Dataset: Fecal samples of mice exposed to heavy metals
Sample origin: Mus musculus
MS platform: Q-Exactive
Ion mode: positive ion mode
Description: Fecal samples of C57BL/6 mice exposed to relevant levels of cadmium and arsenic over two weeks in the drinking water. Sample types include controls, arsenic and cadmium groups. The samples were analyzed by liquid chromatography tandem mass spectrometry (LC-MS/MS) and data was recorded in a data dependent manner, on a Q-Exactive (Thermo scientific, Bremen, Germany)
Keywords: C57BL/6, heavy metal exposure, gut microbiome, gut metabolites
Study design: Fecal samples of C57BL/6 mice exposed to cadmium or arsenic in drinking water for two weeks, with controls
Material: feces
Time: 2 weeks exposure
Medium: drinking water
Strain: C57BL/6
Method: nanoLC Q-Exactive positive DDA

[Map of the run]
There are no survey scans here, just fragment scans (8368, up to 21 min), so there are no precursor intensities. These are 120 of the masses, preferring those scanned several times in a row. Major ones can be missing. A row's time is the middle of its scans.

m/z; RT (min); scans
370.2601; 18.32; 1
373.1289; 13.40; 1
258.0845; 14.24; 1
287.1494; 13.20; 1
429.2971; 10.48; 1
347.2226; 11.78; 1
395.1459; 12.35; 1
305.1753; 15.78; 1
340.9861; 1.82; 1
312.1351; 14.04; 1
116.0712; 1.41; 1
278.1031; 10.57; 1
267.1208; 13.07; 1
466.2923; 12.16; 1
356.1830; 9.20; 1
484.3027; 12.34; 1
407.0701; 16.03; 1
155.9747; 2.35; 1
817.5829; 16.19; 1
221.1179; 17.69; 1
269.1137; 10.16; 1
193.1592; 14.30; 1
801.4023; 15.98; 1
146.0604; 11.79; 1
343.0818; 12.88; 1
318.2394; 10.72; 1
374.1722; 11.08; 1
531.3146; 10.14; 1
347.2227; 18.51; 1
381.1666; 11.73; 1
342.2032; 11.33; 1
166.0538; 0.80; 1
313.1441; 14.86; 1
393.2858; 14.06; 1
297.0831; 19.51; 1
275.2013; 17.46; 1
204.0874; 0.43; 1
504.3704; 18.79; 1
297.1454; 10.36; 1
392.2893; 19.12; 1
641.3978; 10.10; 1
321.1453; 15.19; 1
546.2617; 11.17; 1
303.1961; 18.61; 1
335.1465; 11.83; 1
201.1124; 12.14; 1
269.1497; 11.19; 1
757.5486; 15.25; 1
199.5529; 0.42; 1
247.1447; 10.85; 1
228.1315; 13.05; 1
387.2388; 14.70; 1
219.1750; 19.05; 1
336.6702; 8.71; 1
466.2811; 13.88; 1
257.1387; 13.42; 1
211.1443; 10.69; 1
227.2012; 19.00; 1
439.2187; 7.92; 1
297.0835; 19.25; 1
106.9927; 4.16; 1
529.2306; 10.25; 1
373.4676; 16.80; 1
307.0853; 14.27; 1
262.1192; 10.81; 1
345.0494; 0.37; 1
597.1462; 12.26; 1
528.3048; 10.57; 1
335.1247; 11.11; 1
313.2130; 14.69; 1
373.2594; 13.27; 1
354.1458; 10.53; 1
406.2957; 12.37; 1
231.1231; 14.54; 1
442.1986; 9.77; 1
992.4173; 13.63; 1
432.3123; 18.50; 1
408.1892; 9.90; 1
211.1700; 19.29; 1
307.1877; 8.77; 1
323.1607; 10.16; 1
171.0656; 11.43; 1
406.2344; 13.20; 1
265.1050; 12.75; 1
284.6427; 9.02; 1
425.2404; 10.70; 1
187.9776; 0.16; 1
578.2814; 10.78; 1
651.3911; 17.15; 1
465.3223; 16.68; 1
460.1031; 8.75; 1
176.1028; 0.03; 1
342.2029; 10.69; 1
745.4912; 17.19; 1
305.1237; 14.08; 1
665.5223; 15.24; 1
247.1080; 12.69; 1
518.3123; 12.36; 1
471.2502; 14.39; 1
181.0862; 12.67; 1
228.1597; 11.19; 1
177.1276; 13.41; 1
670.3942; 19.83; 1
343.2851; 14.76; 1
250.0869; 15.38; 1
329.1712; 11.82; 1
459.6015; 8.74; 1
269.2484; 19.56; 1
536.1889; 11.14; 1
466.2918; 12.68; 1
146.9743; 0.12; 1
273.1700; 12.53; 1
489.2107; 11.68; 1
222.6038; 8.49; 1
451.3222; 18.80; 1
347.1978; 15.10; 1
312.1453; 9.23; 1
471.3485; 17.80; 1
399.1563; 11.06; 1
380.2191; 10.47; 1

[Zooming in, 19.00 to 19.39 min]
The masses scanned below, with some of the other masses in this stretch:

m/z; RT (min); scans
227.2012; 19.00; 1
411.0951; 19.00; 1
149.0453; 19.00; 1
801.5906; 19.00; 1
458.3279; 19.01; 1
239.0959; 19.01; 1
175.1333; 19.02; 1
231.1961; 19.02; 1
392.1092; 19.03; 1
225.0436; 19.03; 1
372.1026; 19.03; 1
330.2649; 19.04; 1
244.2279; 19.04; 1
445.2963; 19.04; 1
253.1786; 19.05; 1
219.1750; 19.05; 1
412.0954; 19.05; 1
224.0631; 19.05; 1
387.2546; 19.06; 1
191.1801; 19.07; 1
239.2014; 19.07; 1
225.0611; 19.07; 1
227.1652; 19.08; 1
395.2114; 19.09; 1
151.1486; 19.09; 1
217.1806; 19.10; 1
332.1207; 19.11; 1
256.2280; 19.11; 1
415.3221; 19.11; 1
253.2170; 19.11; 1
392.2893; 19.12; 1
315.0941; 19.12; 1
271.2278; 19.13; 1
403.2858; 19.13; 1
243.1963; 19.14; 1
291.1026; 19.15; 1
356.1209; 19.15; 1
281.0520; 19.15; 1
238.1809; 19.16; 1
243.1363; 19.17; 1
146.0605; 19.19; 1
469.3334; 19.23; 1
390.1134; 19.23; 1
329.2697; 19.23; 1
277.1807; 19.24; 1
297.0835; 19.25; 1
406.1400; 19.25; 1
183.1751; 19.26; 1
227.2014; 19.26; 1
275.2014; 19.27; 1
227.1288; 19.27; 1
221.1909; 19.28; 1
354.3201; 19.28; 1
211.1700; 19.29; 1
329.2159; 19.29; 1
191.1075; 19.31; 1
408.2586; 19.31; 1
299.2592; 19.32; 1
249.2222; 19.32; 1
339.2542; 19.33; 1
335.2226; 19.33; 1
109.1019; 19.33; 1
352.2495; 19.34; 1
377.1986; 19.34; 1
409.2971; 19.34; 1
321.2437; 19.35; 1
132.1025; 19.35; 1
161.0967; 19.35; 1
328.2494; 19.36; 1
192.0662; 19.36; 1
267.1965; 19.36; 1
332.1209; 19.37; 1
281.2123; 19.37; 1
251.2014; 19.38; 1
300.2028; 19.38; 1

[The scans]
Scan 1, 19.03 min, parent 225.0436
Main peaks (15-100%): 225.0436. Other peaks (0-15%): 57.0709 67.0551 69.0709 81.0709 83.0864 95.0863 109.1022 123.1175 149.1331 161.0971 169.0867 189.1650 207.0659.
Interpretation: Small ions: 83.0864 C6H11+, 81.0709 C6H9+, 69.0709 C5H9+, 67.0551 C5H7+, 57.0709 C4H9+. No confident formula. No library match.

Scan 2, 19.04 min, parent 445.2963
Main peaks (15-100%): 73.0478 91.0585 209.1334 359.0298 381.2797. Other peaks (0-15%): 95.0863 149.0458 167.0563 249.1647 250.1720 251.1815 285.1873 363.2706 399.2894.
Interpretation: Peaks explained: 381.2797 C26H37O2+, 363.2706 C26H35O+, 285.1873 C19H25O2+, 209.1334 C16H17+, 149.0458 C5H9O5+, 95.0863 C7H11+. Best ion formula, uncertain: C27H41O5+.

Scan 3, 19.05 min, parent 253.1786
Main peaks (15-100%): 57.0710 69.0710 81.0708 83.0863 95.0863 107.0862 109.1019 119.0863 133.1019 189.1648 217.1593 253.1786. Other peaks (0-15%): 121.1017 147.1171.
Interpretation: C13H26NaO3+; most likely C13H26O3 as [M+Na]+. No structure assigned. This ion alone may not settle the call.

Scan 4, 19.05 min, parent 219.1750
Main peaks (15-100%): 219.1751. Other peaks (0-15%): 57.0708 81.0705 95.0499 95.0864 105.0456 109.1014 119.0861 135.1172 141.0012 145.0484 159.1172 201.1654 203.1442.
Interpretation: Assigned product ions: 203.1442 C14H19O+, 159.1172 C12H15+, 95.0864 C7H11+, 95.0499 C6H7O+, 81.0705 C6H9+, 57.0708 C4H9+. C15H23O+; most likely C15H22O as [M+H]+. No structure assigned.

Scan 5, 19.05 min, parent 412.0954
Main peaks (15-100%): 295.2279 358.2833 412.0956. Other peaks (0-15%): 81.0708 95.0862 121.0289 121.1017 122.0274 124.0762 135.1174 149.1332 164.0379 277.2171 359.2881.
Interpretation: Small ions: 149.1332 C11H17+, 135.1174 C10H15+, 121.1017 C9H13+, 95.0862 C7H11+, 81.0708 C6H9+. No confident formula. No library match.

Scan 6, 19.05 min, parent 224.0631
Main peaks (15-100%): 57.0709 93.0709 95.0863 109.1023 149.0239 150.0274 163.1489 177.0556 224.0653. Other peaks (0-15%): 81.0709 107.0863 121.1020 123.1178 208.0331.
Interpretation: No confident formula. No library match.

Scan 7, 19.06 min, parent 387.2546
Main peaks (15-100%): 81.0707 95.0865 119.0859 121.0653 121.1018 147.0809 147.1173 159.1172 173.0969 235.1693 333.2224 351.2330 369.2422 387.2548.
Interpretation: The ion is C24H35O4+. Likely class: Steroids and steroid derivatives. This scan alone may not settle the call.
Candidates for C24H34O4 [M+H]+, with the chance of each: 3,12-Dioxo-5beta-chol-14-en-24-oic Acid, CC(CCC(=O)O)C1CC=C2C3CCC4CC(=O)CCC4(C)C3CC(=O)C21C 11% | 1,7-Dioxo-5beta-chol-2-en-24-oic acid, CC(CCC(=O)O)C1CCC2C3C(=O)CC4CC=CC(=O)C4(C)C3CCC12C 4% | something else 85%

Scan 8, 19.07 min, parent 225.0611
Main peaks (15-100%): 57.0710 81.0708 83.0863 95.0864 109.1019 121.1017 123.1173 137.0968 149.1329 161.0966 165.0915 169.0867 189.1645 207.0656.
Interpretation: No confident formula. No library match.

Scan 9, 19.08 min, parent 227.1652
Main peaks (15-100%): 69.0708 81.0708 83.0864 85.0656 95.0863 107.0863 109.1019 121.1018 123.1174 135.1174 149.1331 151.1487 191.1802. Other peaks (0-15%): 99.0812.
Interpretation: Peaks explained: 151.1487 C11H19+, 95.0863 C7H11+. C13H23O3+; most likely C13H22O3 as [M+H]+. No structure assigned.

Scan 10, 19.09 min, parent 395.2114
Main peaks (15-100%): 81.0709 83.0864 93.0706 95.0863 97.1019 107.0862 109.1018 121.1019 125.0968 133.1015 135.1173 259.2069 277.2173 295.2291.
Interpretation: Small ions: 135.1173 C10H15+, 121.1019 C9H13+, 109.1018 C8H13+, 107.0862 C8H11+, 95.0863 C7H11+. No confident formula. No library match.

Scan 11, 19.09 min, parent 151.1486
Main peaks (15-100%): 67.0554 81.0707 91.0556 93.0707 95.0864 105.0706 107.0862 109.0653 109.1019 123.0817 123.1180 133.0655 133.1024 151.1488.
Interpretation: Mass differences fit C2H4 to 123.1180, C3H6 to 109.1019, C4H8 to 95.0864. The ion is C11H19+.

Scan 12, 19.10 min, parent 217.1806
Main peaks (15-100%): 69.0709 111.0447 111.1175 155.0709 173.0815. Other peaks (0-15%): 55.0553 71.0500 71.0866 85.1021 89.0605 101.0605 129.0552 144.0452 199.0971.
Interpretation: Assigned ions: 111.1175 C8H15+, 69.0709 C5H9+, 55.0553 C4H7+. C12H25O3+; most likely C12H24O3 as [M+H]+. No structure assigned.
Candidates for C12H24O3 [M+H]+, with the chance of each: CC(C)C(=O)OCC(C)(C)C(O)C(C)C 25% | (1-hydroxy-2,2,4-trimethylpentan-3-yl) 2-methylpropanoate, CC(C)C(=O)OC(C(C)C)C(C)(C)CO 5% | 3-hydroxy-2,4,4-trimethylpentyl 2-methylpropanoate, CC(C)C(=O)OCC(C)C(O)C(C)(C)C 3% | something else 67%

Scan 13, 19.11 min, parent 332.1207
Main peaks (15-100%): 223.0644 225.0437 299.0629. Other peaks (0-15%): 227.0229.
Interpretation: Likely siloxane background ion.

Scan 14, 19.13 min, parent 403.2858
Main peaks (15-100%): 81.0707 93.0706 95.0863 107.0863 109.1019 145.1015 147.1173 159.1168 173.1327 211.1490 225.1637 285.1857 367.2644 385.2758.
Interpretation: Fragments: 367.2644 C25H35O2+, 211.1490 C16H19+, 147.1173 C11H15+. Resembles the [M+H]+ spectrum of 3a,7k-chenodeoxy-cholic-acid (CC(CCC(=O)O)C1CCC2C3C(=O)CC4CC(O)CCC4(C)C3CCC12C, m/z 391.2843); the precursor differs by +C. (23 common, 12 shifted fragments) Likely C25H38O4, observed as [M+H]+. The link is tentative.

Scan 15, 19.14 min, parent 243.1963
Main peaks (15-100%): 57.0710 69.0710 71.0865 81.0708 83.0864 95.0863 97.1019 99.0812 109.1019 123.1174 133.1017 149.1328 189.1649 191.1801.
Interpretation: Fragment formulas: 189.1649 C14H21+, 123.1174 C9H15+, 109.1019 C8H13+, 99.0812 C6H11O+, 95.0863 C7H11+, 71.0865 C5H11+. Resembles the [M+H]+ spectrum of FA 18:2;O (m/z 297.2424); the precursor differs by -C4H6. 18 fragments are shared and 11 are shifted. That gives C14H26O3 ([M+H]+). The scaffold is a hypothesis.

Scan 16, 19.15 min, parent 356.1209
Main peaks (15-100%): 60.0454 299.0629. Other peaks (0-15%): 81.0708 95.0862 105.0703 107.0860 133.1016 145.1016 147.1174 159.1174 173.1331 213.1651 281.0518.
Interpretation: Small ions: 133.1016 C10H13+, 105.0703 C8H9+, 95.0862 C7H11+, 81.0708 C6H9+, 60.0454 C2H6NO+. No confident formula. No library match.

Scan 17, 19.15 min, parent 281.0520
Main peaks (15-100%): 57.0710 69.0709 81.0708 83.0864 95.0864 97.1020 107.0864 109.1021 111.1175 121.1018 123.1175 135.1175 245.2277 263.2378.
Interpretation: Small ions: 69.0709 C5H9+, 57.0710 C4H9+. No confident formula. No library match.

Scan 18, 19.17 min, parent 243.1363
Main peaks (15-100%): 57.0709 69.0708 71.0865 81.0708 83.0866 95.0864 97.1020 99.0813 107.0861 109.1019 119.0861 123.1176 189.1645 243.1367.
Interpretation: The ion is C14H20NaO2+. This ion alone may not settle the call.

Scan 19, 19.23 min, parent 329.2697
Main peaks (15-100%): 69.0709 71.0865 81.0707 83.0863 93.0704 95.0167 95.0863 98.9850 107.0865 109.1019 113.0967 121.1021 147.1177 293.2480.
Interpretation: Best ion formula, uncertain: C19H37O4+. The call may need more than this one scan.

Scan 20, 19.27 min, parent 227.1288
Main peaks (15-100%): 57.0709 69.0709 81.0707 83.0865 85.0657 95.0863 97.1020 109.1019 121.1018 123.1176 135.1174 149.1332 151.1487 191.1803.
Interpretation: Mass differences fit C5H8O4 to 95.0863, C6H10O4 to 81.0707. Fragments: 135.1174 C10H15+, 69.0709 C5H9+. C12H19O4+; most likely C12H18O4 as [M+H]+. No structure assigned.

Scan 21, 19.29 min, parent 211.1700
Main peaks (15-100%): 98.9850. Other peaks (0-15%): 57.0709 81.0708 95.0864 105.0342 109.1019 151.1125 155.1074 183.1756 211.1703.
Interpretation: Mass differences fit C4H8 to 155.1074. Assigned ions: 155.1074 C9H15O2+, 95.0864 C7H11+, 57.0709 C4H9+. The ion is C13H23O2+. Some main peaks are unassigned, so the spectrum may be mixed.

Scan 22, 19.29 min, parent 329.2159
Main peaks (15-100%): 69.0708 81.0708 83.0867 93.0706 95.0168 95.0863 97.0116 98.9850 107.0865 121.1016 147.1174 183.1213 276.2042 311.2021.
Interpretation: Small ions: 121.1016 C9H13+, 107.0865 C8H11+, 95.0863 C7H11+, 93.0706 C7H9+, 81.0708 C6H9+. No confident formula. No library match.

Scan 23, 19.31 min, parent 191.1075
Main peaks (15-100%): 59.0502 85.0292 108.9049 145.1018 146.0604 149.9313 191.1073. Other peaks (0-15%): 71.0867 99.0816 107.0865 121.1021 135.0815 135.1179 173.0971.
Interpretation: Peaks explained: 145.1018 C11H13+, 85.0292 C4H5O2+, 59.0502 C3H7O+. The ion is C12H15O2+.

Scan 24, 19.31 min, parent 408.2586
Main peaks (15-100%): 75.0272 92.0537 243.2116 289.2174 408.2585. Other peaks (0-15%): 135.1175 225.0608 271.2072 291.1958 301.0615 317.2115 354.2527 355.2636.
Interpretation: Assigned product ions: 243.2116 C18H27+, 75.0272 C3H7S+. Best ion formula, uncertain: C23H38NO3S+.
Candidates for C23H37NO3S [M+H]+, with the chance of each: CSCCNC(=O)C1CC23CCC4C(C)(C(=O)O)CCCC4(C)C2CCC1C3 (in silico) 11% | something else 89%

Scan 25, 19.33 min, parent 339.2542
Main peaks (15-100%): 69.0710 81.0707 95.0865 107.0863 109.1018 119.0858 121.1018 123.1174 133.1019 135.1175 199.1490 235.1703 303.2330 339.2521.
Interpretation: Assigned ions: 235.1703 C15H23O2+, 109.1018 C8H13+, 95.0865 C7H11+, 81.0707 C6H9+. C20H35O4+; most likely C20H34O4 as [M+H]+. No structure assigned.

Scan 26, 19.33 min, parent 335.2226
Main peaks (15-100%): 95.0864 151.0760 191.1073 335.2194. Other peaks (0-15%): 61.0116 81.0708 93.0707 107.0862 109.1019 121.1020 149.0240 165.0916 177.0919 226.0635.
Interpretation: Assigned product ions: 191.1073 C12H15O2+, 151.0760 C9H11O2+, 95.0864 C7H11+. The ion is C20H31O4+.

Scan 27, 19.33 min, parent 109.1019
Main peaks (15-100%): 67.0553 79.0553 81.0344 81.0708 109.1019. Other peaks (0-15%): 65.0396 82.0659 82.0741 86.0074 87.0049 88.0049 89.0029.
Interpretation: Fragments: 81.0708 C6H9+, 79.0553 C6H7+, 67.0553 C5H7+. The ion is C8H13+.

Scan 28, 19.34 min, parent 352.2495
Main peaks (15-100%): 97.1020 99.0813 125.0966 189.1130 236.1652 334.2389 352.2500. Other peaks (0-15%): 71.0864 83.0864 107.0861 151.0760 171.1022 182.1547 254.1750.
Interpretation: Assigned ions: 334.2389 C20H32NO3+, 236.1652 C14H22NO2+, 189.1130 C9H17O4+, 125.0966 C8H13O+, 99.0813 C6H11O+, 97.1020 C7H13+. The ion is C20H34NO4+.

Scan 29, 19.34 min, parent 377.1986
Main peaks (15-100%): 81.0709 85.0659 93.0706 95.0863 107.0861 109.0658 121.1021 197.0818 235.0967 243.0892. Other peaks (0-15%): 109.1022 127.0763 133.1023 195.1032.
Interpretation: Small ions: 121.1021 C9H13+, 107.0861 C8H11+, 95.0863 C7H11+, 93.0706 C7H9+, 81.0709 C6H9+. Formula candidates: C21H29O6+ 0.25. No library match.

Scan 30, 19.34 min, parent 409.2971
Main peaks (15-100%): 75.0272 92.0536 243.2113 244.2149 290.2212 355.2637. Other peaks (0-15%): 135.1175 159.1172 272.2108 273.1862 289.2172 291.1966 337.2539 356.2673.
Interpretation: Peaks explained: 355.2637 C24H35O2+, 291.1966 C18H27O3+, 289.2172 C19H29O2+, 243.2113 C18H27+. Best ion formula, uncertain: C24H41O5+. Likely class: Steroids and steroid derivatives.
Candidates for C24H40O5 [M+H]+, with the chance of each: Muricholic acid, CC(CCC(=O)O)C1CCC2C3C(O)C(O)C4CC(O)CCC4(C)C3CCC12C 7% | cholic acid, CC(CCC(=O)O)C1CCC2C3C(O)CC4CC(O)CCC4(C)C3CC(O)C12C 3% | something else 90%

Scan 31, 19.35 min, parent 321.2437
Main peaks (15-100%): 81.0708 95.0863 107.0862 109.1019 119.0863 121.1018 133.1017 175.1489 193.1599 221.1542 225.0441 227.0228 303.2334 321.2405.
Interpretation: Mass differences fit H2O to 303.2334. Fragments: 221.1542 C14H21O2+, 175.1489 C13H19+, 119.0863 C9H11+. C20H33O3+; most likely C20H32O3 as [M+H]+. No structure assigned.

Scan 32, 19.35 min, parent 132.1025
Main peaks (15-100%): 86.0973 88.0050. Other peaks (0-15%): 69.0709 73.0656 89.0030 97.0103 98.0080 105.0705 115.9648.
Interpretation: Assigned product ions: 86.0973 C5H12N+, 73.0656 C4H9O+, 69.0709 C5H9+. C6H14NO2+; most likely C6H13NO2 as [M+H]+. No structure assigned.
Candidates for C6H13NO2 [M+H]+, with the chance of each: Leucine, CC(C)CC(N)C(=O)O 13% | Isoleucine, CCC(C)C(N)C(=O)O 6% | Norleucine, CCCCC(N)C(=O)O 4% | something else 77%

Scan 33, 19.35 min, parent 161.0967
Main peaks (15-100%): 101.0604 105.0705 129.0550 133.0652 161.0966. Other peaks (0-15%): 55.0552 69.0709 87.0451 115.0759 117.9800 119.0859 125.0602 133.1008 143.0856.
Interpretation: Assigned product ions: 133.0652 C9H9O+, 119.0859 C9H11+, 105.0705 C8H9+, 69.0709 C5H9+. The ion is C11H13O+.
Candidates for C11H14O2 [M+H-H2O]+, with the chance of each: 3-(4-ethylphenyl)propanoic Acid, CCc1ccc(CCC(=O)O)cc1 6% | Ethyl 3-phenylpropionate, CCOC(=O)CCc1ccccc1 4% | something else 90%

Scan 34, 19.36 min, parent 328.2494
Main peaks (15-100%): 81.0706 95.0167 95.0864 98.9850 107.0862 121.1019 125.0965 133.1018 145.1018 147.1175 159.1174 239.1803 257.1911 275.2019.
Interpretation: Assigned ions: 275.2019 C18H27O2+, 159.1174 C12H15+, 81.0706 C6H9+. C18H34NO4+; most likely C18H30O4 as [M+NH4]+. No structure assigned.

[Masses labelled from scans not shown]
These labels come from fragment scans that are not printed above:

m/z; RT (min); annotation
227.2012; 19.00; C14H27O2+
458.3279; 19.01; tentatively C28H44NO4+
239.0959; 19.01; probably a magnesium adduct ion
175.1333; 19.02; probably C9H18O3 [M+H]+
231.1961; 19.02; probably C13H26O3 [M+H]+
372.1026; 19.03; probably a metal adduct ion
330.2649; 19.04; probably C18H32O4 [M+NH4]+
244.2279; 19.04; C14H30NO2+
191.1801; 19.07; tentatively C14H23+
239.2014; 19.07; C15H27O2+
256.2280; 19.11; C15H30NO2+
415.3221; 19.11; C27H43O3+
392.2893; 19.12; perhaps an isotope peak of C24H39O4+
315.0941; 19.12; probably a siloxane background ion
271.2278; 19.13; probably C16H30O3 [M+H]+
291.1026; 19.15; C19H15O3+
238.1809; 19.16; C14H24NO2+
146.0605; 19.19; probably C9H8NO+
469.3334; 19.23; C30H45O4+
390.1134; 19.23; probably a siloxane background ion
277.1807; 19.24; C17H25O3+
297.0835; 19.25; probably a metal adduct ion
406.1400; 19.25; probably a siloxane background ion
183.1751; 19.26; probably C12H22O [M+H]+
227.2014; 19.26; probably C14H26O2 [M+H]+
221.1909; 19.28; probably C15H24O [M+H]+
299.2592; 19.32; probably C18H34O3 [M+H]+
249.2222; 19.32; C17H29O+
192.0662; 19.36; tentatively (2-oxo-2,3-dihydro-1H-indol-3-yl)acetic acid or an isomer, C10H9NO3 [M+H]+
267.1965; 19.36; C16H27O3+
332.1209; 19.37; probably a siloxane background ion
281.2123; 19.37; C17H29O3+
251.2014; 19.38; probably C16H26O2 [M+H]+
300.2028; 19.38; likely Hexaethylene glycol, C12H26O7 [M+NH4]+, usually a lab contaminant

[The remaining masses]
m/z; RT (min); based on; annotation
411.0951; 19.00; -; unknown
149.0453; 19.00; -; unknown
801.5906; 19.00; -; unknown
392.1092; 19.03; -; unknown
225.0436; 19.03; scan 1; unknown
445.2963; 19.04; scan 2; tentatively C27H41O5+
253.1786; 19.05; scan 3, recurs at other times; probably C13H26O3 [M+Na]+ (perhaps background, or a peak's tail)
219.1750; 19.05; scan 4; probably C15H22O [M+H]+
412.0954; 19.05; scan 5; unknown
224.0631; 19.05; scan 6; unknown
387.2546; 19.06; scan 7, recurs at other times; probably C24H35O4+ (perhaps background, or a peak's tail)
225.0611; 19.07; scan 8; unknown
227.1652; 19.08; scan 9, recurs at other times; probably C13H22O3 [M+H]+ (perhaps background, or a peak's tail)
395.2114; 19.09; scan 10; unknown
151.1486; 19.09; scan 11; C11H19+
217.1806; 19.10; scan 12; probably C12H24O3 [M+H]+
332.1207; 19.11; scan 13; probably a siloxane background ion
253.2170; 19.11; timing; probably [M+H-H2O]+ of the molecule that gives 271.2278 (C16H30O3)
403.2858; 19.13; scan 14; probably C25H38O4 [M+H]+
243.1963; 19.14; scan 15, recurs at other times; probably C14H26O3 [M+H]+ (perhaps background, or a peak's tail)
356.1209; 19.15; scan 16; unknown
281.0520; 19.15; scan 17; unknown
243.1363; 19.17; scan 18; probably C14H20NaO2+
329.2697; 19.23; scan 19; tentatively C19H37O4+
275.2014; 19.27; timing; probably [M+H-2H2O]+ of the molecule that gives 328.2494 (C18H30O4)
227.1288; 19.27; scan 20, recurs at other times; probably C12H18O4 [M+H]+ (perhaps background, or a peak's tail)
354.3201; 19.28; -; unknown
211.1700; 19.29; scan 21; probably C13H23O2+ (the spectrum may be mixed)
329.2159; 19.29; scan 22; unknown
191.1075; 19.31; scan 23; C12H15O2+
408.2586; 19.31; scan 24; tentatively C23H38NO3S+
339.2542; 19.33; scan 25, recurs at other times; probably C20H34O4 [M+H]+ (perhaps background, or a peak's tail)
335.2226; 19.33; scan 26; C20H31O4+
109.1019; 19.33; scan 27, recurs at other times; C8H13+ (perhaps background, or a peak's tail)
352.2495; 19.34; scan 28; C20H34NO4+
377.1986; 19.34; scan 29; unknown
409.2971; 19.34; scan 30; tentatively C24H41O5+
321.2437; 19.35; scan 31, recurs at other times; probably C20H32O3 [M+H]+ (perhaps background, or a peak's tail)
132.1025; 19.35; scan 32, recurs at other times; probably C6H13NO2 [M+H]+ (perhaps background, or a peak's tail)
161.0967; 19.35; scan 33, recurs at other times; C11H13O+ (perhaps background, or a peak's tail)
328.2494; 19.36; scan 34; probably C18H30O4 [M+NH4]+

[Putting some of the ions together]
- At 19.13 min, 2 masses probably come from one molecule, C16H30O3: 271.2278 [M+H]+ and 253.2170 [M+H-H2O]+.
- At 19.36 min, 2 masses probably come from one molecule, C18H30O4: 328.2494 [M+NH4]+ and 275.2014 [M+H-2H2O]+.